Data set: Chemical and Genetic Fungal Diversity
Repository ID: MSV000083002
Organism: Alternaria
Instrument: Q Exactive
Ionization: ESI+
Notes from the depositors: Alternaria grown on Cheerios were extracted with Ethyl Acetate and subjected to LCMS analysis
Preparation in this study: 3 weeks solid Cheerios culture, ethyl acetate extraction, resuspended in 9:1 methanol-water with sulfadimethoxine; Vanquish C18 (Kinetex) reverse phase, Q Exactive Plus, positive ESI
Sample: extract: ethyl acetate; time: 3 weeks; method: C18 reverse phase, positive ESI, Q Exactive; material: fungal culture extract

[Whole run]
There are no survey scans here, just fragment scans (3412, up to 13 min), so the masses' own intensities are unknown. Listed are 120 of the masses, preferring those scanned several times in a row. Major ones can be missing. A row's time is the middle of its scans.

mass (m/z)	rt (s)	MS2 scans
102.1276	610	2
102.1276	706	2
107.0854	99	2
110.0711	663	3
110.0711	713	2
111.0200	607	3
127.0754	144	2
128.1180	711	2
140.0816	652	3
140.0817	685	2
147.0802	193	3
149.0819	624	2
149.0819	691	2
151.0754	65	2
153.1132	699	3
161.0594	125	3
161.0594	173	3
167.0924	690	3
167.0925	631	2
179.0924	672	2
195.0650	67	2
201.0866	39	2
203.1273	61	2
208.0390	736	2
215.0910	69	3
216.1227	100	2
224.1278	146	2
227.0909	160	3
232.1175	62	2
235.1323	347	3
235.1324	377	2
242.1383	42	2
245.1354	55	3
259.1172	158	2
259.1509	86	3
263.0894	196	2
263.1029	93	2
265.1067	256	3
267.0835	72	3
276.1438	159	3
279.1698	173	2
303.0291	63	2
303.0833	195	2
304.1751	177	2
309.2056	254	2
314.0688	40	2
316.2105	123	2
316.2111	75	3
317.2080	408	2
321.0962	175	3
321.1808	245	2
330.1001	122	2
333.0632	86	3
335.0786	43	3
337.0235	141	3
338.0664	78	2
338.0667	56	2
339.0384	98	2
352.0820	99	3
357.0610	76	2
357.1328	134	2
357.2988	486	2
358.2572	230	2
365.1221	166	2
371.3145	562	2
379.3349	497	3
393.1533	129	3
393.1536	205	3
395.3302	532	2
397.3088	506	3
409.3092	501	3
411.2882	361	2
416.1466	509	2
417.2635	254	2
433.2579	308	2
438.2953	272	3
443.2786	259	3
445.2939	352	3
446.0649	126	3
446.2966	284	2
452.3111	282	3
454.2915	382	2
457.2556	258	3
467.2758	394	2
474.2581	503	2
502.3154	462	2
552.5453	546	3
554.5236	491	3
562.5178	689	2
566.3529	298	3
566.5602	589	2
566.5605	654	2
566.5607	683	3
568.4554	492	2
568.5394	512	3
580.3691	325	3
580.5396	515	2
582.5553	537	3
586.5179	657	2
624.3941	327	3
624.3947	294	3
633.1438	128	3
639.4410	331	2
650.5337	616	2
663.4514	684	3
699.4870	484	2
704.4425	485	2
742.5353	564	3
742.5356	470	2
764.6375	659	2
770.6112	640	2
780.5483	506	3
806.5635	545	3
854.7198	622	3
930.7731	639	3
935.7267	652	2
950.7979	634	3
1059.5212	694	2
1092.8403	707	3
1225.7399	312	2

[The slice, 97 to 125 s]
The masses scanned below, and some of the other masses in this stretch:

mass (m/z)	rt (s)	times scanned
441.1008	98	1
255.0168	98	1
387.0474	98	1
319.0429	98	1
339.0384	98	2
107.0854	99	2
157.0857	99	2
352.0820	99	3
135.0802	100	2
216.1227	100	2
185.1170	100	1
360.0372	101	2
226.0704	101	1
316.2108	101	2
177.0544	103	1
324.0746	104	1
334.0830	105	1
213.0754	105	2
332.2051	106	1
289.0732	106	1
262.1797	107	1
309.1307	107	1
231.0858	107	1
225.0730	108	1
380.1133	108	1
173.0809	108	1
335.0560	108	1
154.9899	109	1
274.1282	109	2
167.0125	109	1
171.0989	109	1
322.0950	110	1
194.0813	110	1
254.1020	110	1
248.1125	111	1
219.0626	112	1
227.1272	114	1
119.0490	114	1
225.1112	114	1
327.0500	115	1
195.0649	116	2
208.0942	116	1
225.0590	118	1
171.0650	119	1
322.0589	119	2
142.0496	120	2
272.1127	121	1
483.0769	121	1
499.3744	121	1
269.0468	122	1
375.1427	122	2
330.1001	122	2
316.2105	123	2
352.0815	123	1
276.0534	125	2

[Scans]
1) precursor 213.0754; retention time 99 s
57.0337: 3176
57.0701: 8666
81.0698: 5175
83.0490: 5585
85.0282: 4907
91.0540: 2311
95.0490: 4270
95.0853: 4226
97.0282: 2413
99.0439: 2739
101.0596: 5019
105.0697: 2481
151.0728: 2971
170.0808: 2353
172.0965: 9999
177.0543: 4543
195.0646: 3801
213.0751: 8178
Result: The ion is C10H13O5+. Estimated probability 0.93.
Annotated peaks: m/z 213.0751 precursor | m/z 195.0646 C10H11O4+ (H2O lost) | m/z 177.0543 C10H9O3+ (2 H2O lost) | m/z 105.0697 C8H9+ | m/z 101.0596 C5H9O2+ | m/z 99.0439 C5H7O2+ | m/z 97.0282 C5H5O2+ | m/z 95.0853 C7H11+ | m/z 95.0490 C6H7O+ | m/z 91.0540 C7H7+ | m/z 85.0282 C4H5O2+ | m/z 83.0490 C5H7O+ | m/z 81.0698 C6H9+ | m/z 57.0701 C4H9+ | m/z 57.0337 C3H5O+

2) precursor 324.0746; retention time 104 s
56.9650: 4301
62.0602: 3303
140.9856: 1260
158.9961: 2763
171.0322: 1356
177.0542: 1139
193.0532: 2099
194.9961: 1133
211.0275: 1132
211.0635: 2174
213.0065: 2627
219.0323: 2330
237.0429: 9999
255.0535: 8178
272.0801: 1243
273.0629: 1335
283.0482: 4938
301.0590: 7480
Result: Likely metal adduct ion. Estimated probability 0.71.

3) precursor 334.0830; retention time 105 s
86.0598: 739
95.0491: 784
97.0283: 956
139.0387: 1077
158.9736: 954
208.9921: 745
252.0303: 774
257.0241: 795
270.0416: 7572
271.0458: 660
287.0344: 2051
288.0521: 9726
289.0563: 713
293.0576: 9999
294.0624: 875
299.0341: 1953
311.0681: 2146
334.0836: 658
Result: Low-mass fragments fit 139.0387 C7H7O3+, 97.0283 C5H5O2+, 95.0491 C6H7O+, 86.0598 C4H8NO+. No formula scored well. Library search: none.

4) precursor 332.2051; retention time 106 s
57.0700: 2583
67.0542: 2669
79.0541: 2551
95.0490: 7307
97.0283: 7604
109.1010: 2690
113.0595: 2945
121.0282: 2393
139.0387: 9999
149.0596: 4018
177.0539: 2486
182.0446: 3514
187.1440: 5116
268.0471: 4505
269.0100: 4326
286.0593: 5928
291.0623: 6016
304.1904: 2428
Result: Best ion formula, uncertain: C16H30NO6+. This scan alone may not settle the call. Estimated probability 0.74.
Annotated peaks: m/z 182.0446 C8H8NO4+ | m/z 177.0539 C10H9O3+ | m/z 149.0596 C9H9O2+ | m/z 139.0387 C7H7O3+ | m/z 121.0282 C7H5O2+ | m/z 113.0595 C6H9O2+ | m/z 109.1010 C8H13+ | m/z 97.0283 C5H5O2+ | m/z 95.0490 C6H7O+ | m/z 79.0541 C6H7+ | m/z 67.0542 C5H7+ | m/z 57.0700 C4H9+

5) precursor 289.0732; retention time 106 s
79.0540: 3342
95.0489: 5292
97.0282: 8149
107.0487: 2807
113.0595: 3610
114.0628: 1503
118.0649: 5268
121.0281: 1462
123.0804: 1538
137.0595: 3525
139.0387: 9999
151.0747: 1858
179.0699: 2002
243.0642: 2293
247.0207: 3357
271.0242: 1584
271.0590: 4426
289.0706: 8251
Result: Ranked ion formulas (unconfirmed): C15H14ClN2O2+, score 0.83. Top candidate: [M+H]+ of C15H13ClN2O2. Assuming C15H14ClN2O2+: assigned ions: 151.0747 C9H11O2+, 137.0595 C8H9O2+, 123.0804 C8H11O+, 121.0281 C7H5O2+, 118.0649 C8H8N+, 113.0595 C6H9O2+, 107.0487 C7H7O+, 97.0282 C5H5O2+, 95.0489 C6H7O+, 79.0540 C6H7+. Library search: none.

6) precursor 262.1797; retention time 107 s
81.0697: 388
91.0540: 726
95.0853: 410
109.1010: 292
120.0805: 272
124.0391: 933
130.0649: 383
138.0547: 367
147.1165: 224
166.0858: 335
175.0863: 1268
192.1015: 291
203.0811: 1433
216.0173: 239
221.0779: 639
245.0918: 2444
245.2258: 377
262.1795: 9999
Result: The ion is C16H24NO2+. This scan alone may not settle the call.

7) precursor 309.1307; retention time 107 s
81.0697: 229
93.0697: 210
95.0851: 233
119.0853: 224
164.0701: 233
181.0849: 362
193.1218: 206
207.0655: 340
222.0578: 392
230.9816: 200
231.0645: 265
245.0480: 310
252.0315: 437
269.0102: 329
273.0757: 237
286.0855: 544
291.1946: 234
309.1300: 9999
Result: Best ion formula, uncertain: C14H22NaO6+. This scan alone may not settle the call.

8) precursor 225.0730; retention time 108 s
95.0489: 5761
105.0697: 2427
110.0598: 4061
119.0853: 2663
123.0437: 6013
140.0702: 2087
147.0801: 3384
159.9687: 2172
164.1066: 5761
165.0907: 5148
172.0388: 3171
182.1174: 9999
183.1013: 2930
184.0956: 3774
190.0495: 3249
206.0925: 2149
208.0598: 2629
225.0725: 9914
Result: Best ion formula, uncertain: C9H14NaO5+. This scan alone may not settle the call. Much of the strong signal is not assigned to this ion.

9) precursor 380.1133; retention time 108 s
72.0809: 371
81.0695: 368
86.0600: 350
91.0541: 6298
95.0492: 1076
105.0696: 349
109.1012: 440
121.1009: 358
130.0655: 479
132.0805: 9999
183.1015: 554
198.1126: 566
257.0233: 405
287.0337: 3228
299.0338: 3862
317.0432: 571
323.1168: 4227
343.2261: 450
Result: Low-mass fragments fit 132.0805 C9H10N+, 95.0492 C6H7O+, 91.0541 C7H7+. Possible markers: 91.0541 (benzyl or tropylium). Ranked ion formulas (unconfirmed): C16H23NNaO6S+, score 0.11. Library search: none.

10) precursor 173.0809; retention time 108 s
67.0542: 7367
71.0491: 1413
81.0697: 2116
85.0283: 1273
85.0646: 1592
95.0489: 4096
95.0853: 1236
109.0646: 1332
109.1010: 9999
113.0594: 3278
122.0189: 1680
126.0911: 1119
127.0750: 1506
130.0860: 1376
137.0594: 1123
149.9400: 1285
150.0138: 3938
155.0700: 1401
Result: C8H13O4+; most likely C8H12O4 as [M+H]+. No structure assigned. Estimated probability 0.78.
Annotated peaks: m/z 155.0700 C8H11O3+ (H2O lost) | m/z 137.0594 C8H9O2+ (2 H2O lost) | m/z 127.0750 C7H11O2+ (CH2O2 lost) | m/z 113.0594 C6H9O2+ (C2H4O2 lost) | m/z 109.0646 C7H9O+ (CH2O2 + H2O lost) | m/z 95.0853 C7H11+ (CH2O4 lost) | m/z 95.0489 C6H7O+ (C2H6O3 lost) | m/z 85.0646 C5H9O+ (C3H4O3 lost) | m/z 85.0283 C4H5O2+ (C4H8O2 lost) | m/z 81.0697 C6H9+ (C2H4O4 lost) | m/z 71.0491 C4H7O+ | m/z 67.0542 C5H7+

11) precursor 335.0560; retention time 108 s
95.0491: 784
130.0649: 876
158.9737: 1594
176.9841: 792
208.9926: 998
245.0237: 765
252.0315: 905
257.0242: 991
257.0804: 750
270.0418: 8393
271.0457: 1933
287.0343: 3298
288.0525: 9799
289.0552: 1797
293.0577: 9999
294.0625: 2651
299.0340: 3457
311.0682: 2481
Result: C13H17Cl2N2O4+; most likely C13H16Cl2N2O4 as [M+H]+. No structure assigned.

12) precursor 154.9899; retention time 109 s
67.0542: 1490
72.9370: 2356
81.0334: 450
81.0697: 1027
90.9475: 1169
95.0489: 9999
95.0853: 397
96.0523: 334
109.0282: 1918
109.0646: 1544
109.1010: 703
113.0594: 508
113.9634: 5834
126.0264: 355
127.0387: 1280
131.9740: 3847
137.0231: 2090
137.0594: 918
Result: Reads as iron adduct ion (FeC4H7N2O+). This scan alone may not settle the call. Estimated probability 0.91.

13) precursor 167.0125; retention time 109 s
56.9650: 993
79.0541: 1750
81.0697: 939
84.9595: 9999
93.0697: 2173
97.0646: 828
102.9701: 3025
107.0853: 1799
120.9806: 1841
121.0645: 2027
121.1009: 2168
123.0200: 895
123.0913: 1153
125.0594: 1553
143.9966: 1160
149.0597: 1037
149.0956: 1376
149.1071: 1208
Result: Reads as calcium adduct ion (CaC5H7N2O2+). This scan alone may not settle the call. Estimated probability 0.87.

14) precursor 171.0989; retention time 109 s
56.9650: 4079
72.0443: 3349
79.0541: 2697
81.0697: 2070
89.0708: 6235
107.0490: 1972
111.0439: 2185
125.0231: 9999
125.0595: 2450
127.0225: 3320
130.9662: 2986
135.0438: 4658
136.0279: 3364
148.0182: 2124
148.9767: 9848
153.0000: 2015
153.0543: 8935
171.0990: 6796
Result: Low-mass fragments fit 125.0595 C7H9O2+, 111.0439 C6H7O2+. No formula scored well. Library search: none.

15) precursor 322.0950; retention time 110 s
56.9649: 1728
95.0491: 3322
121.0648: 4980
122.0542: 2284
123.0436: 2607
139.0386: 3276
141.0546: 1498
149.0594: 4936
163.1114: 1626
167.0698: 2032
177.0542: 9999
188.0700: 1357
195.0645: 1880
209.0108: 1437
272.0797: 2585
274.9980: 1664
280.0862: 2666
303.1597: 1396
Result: Best ion formula, uncertain: C12H20NO7S+. Estimated probability 0.78.
Annotated peaks: m/z 272.0797 C8H18NO7S+ (C4H2 lost) | m/z 209.0108 C6H9O6S+ | m/z 195.0645 C10H11O4+ | m/z 188.0700 C11H10NO2+ | m/z 177.0542 C10H9O3+ | m/z 167.0698 C9H11O3+ | m/z 163.1114 C11H15O+ | m/z 149.0594 C9H9O2+ | m/z 141.0546 C7H9O3+ | m/z 139.0386 C7H7O3+ | m/z 123.0436 C7H7O2+ | m/z 121.0648 C8H9O+ | m/z 95.0491 C6H7O+

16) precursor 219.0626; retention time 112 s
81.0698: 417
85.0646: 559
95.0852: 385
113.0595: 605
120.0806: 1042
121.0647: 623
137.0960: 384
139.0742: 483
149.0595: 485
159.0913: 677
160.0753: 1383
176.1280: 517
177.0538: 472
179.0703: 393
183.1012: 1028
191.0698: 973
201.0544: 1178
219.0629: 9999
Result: Low-mass fragments fit 121.0647 C8H9O+, 113.0595 C6H9O2+, 95.0852 C7H11+, 85.0646 C5H9O+, 81.0698 C6H9+. No formula scored well. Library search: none.

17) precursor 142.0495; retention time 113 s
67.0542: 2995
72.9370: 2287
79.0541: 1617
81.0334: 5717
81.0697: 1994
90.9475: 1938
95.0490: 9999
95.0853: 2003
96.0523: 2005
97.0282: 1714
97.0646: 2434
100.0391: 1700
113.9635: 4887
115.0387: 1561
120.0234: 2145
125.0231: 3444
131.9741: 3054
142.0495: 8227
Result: The ion is C6H8NO3+. This scan alone may not settle the call.

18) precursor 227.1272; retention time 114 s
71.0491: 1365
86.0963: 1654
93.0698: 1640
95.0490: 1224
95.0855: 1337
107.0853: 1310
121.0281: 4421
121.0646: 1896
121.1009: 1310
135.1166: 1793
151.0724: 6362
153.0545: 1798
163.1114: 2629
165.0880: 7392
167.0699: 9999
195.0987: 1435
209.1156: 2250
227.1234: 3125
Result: Mass differences fit CH2O2 + H2O to 163.1114, C5H8O4 to 95.0855. Low-mass fragments fit 163.1114 C11H15O+, 153.0545 C8H9O3+, 135.1166 C10H15+, 121.1009 C9H13+, 121.0646 C8H9O+, 107.0853 C8H11+, 95.0855 C7H11+, 95.0490 C6H7O+, 93.0698 C7H9+, 86.0963 C5H12N+, 71.0491 C4H7O+. Possible markers: 86.0963 (leucine or isoleucine immonium). No formula scored well. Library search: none.

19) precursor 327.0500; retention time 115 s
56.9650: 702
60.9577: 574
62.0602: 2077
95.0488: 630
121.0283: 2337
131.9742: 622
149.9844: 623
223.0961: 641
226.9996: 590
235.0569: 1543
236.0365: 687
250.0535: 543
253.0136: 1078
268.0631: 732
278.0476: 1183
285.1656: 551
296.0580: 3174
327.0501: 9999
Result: Reads as calcium adduct ion (CaC14H16O5Na+). Estimated probability 0.55.

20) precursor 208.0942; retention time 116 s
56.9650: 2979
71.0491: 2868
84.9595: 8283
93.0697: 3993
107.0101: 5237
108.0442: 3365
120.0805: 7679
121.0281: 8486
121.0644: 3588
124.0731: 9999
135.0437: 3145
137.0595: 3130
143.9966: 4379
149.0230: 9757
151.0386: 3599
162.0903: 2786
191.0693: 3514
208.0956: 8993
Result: Low-mass fragments fit 93.0697 C7H9+, 71.0491 C4H7O+. No formula scored well. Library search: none.

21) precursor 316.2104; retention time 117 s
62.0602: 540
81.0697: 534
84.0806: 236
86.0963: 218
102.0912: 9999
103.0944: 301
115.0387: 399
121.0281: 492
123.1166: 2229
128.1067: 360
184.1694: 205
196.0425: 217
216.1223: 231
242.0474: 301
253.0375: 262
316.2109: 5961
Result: C16H30NO5+; most likely C16H29NO5 as [M+H]+. No structure assigned. Estimated probability 0.90.
Structure candidates for C16H29NO5 [M+H]+, most likely first: 0.11 COC(=O)CCC(=O)OCCN1C(C)(C)CC(O)CC1(C)C | 0.03 CC1(C)CC(OC(=O)CCCC(=O)O)CC(C)(C)N1CCO (in silico) | 0.03 COC(=O)CCC(=O)OC1CC(C)(C)N(CCO)C(C)(C)C1 (in silico) | 0.83 none of these
Annotated peaks: m/z 316.2109 precursor | m/z 123.1166 C9H15+ | m/z 121.0281 C7H5O2+ | m/z 102.0912 C5H12NO+ | m/z 81.0697 C6H9+ | m/z 62.0602 C2H8NO+

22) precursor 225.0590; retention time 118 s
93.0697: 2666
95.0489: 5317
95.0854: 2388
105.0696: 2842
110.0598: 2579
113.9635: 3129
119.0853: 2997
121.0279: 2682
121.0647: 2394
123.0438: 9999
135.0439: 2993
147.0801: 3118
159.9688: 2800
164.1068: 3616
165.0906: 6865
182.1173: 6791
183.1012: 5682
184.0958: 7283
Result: Low-mass fragments fit 123.0438 C7H7O2+, 121.0647 C8H9O+, 119.0853 C9H11+, 105.0696 C8H9+, 95.0854 C7H11+, 95.0489 C6H7O+, 93.0697 C7H9+. No formula scored well. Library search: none.

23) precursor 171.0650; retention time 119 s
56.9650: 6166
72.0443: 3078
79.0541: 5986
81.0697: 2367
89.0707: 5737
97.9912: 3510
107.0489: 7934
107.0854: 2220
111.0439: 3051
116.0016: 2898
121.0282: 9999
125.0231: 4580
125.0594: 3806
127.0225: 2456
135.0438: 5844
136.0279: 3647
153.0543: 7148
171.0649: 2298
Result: C8H11O4+; most likely C8H10O4 as [M+H]+. No structure assigned. Estimated probability 0.94.
Structure candidates for C8H10O4 [M+H]+, most likely first: 0.17 3,4-dihydroxyphenylglycol, OCC(O)c1ccc(O)c(O)c1 | 0.83 none of these
Annotated peaks: m/z 171.0649 precursor | m/z 153.0543 C8H9O3+ (H2O lost) | m/z 135.0438 C8H7O2+ (2 H2O lost) | m/z 125.0594 C7H9O2+ (CH2O2 lost) | m/z 125.0231 C6H5O3+ (C2H6O lost) | m/z 121.0282 C7H5O2+ | m/z 111.0439 C6H7O2+ (C2H4O2 lost) | m/z 107.0489 C7H7O+ (CH2O2 + H2O lost) | m/z 81.0697 C6H9+ (C2H2O4 lost) | m/z 79.0541 C6H7+ (C2H4O4 lost)

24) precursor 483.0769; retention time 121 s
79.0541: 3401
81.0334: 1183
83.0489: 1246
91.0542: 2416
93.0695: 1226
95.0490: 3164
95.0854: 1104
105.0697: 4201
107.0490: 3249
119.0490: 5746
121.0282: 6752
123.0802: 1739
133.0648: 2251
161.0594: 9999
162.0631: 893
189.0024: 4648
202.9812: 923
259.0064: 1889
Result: Ranked ion formulas (unconfirmed): C20H19O14+, score 0.63. Assuming C20H19O14+: assigned product ions: 189.0024 C6H5O7+, 161.0594 C10H9O2+, 133.0648 C9H9O+, 123.0802 C8H11O+, 121.0282 C7H5O2+, 119.0490 C8H7O+, 107.0490 C7H7O+, 105.0697 C8H9+, 95.0854 C7H11+, 95.0490 C6H7O+, 93.0695 C7H9+, 91.0542 C7H7+, 83.0489 C5H7O+, 81.0334 C5H5O+, 79.0541 C6H7+. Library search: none.

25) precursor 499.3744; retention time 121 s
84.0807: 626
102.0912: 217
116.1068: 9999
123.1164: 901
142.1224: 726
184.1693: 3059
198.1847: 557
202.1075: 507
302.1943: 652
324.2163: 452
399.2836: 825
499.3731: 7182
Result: C27H51N2O6+; most likely C27H50N2O6 as [M+H]+. No structure assigned. Estimated probability 0.93.
Annotated peaks: m/z 499.3731 precursor | m/z 399.2836 C21H39N2O5+ | m/z 324.2163 C18H30NO4+ | m/z 202.1075 C9H16NO4+ | m/z 198.1847 C12H24NO+ | m/z 184.1693 C11H22NO+ | m/z 142.1224 C8H16NO+ | m/z 123.1164 C9H15+ | m/z 116.1068 C6H14NO+ | m/z 84.0807 C5H10N+

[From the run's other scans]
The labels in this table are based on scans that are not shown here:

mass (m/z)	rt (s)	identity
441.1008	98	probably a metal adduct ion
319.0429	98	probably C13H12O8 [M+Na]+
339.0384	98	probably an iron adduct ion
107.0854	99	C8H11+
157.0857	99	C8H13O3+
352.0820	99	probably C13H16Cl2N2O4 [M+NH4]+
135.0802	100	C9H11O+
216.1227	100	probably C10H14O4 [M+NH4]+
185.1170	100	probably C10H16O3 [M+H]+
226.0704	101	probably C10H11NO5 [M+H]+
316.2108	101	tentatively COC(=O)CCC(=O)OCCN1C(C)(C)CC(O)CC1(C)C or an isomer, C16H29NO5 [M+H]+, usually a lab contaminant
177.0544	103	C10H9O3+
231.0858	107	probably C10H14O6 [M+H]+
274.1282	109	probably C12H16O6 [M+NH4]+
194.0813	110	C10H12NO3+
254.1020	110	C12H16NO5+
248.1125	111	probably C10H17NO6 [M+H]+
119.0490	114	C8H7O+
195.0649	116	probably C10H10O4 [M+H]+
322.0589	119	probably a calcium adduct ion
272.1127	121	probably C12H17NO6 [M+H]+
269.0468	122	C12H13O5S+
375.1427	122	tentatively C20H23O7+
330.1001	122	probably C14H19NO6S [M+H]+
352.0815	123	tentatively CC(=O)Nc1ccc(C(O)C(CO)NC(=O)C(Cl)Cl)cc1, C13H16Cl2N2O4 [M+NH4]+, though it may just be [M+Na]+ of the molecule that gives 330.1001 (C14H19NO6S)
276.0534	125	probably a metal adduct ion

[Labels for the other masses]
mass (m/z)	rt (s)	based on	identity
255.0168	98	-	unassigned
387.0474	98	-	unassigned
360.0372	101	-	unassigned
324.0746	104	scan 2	probably a metal adduct ion
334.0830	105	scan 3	unassigned
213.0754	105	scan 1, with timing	probably [M+H-H2O]+ of the molecule that gives 231.0858 (C10H14O6)
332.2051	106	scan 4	tentatively C16H30NO6+
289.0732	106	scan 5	unassigned
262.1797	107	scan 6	probably C16H24NO2+
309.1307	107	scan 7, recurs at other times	tentatively C14H22NaO6+ (perhaps background, or a peak's tail)
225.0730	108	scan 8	tentatively C9H14NaO5+ (the spectrum may be mixed)
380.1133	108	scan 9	unassigned
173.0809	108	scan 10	probably C8H12O4 [M+H]+
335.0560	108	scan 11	probably C13H16Cl2N2O4 [M+H]+
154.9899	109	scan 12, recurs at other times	probably an iron adduct ion (perhaps background, or a peak's tail)
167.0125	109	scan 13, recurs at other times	probably a calcium adduct ion (perhaps background, or a peak's tail)
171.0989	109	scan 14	unassigned
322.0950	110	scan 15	tentatively C12H20NO7S+
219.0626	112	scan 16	unassigned
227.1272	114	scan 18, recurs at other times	unassigned (perhaps background, or a peak's tail)
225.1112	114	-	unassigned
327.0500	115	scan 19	probably a calcium adduct ion
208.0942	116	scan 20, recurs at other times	unassigned (perhaps background, or a peak's tail)
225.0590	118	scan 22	unassigned
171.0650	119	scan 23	probably C8H10O4 [M+H]+
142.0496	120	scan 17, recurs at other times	probably C6H8NO3+ (perhaps background, or a peak's tail)
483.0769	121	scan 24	unassigned
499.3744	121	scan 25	probably C27H50N2O6 [M+H]+
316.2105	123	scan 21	probably C16H29NO5 [M+H]+

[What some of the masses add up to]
- At 107 s, 2 masses probably come from one molecule, C10H14O6: 231.0858 [M+H]+ and 213.0754 [M+H-H2O]+.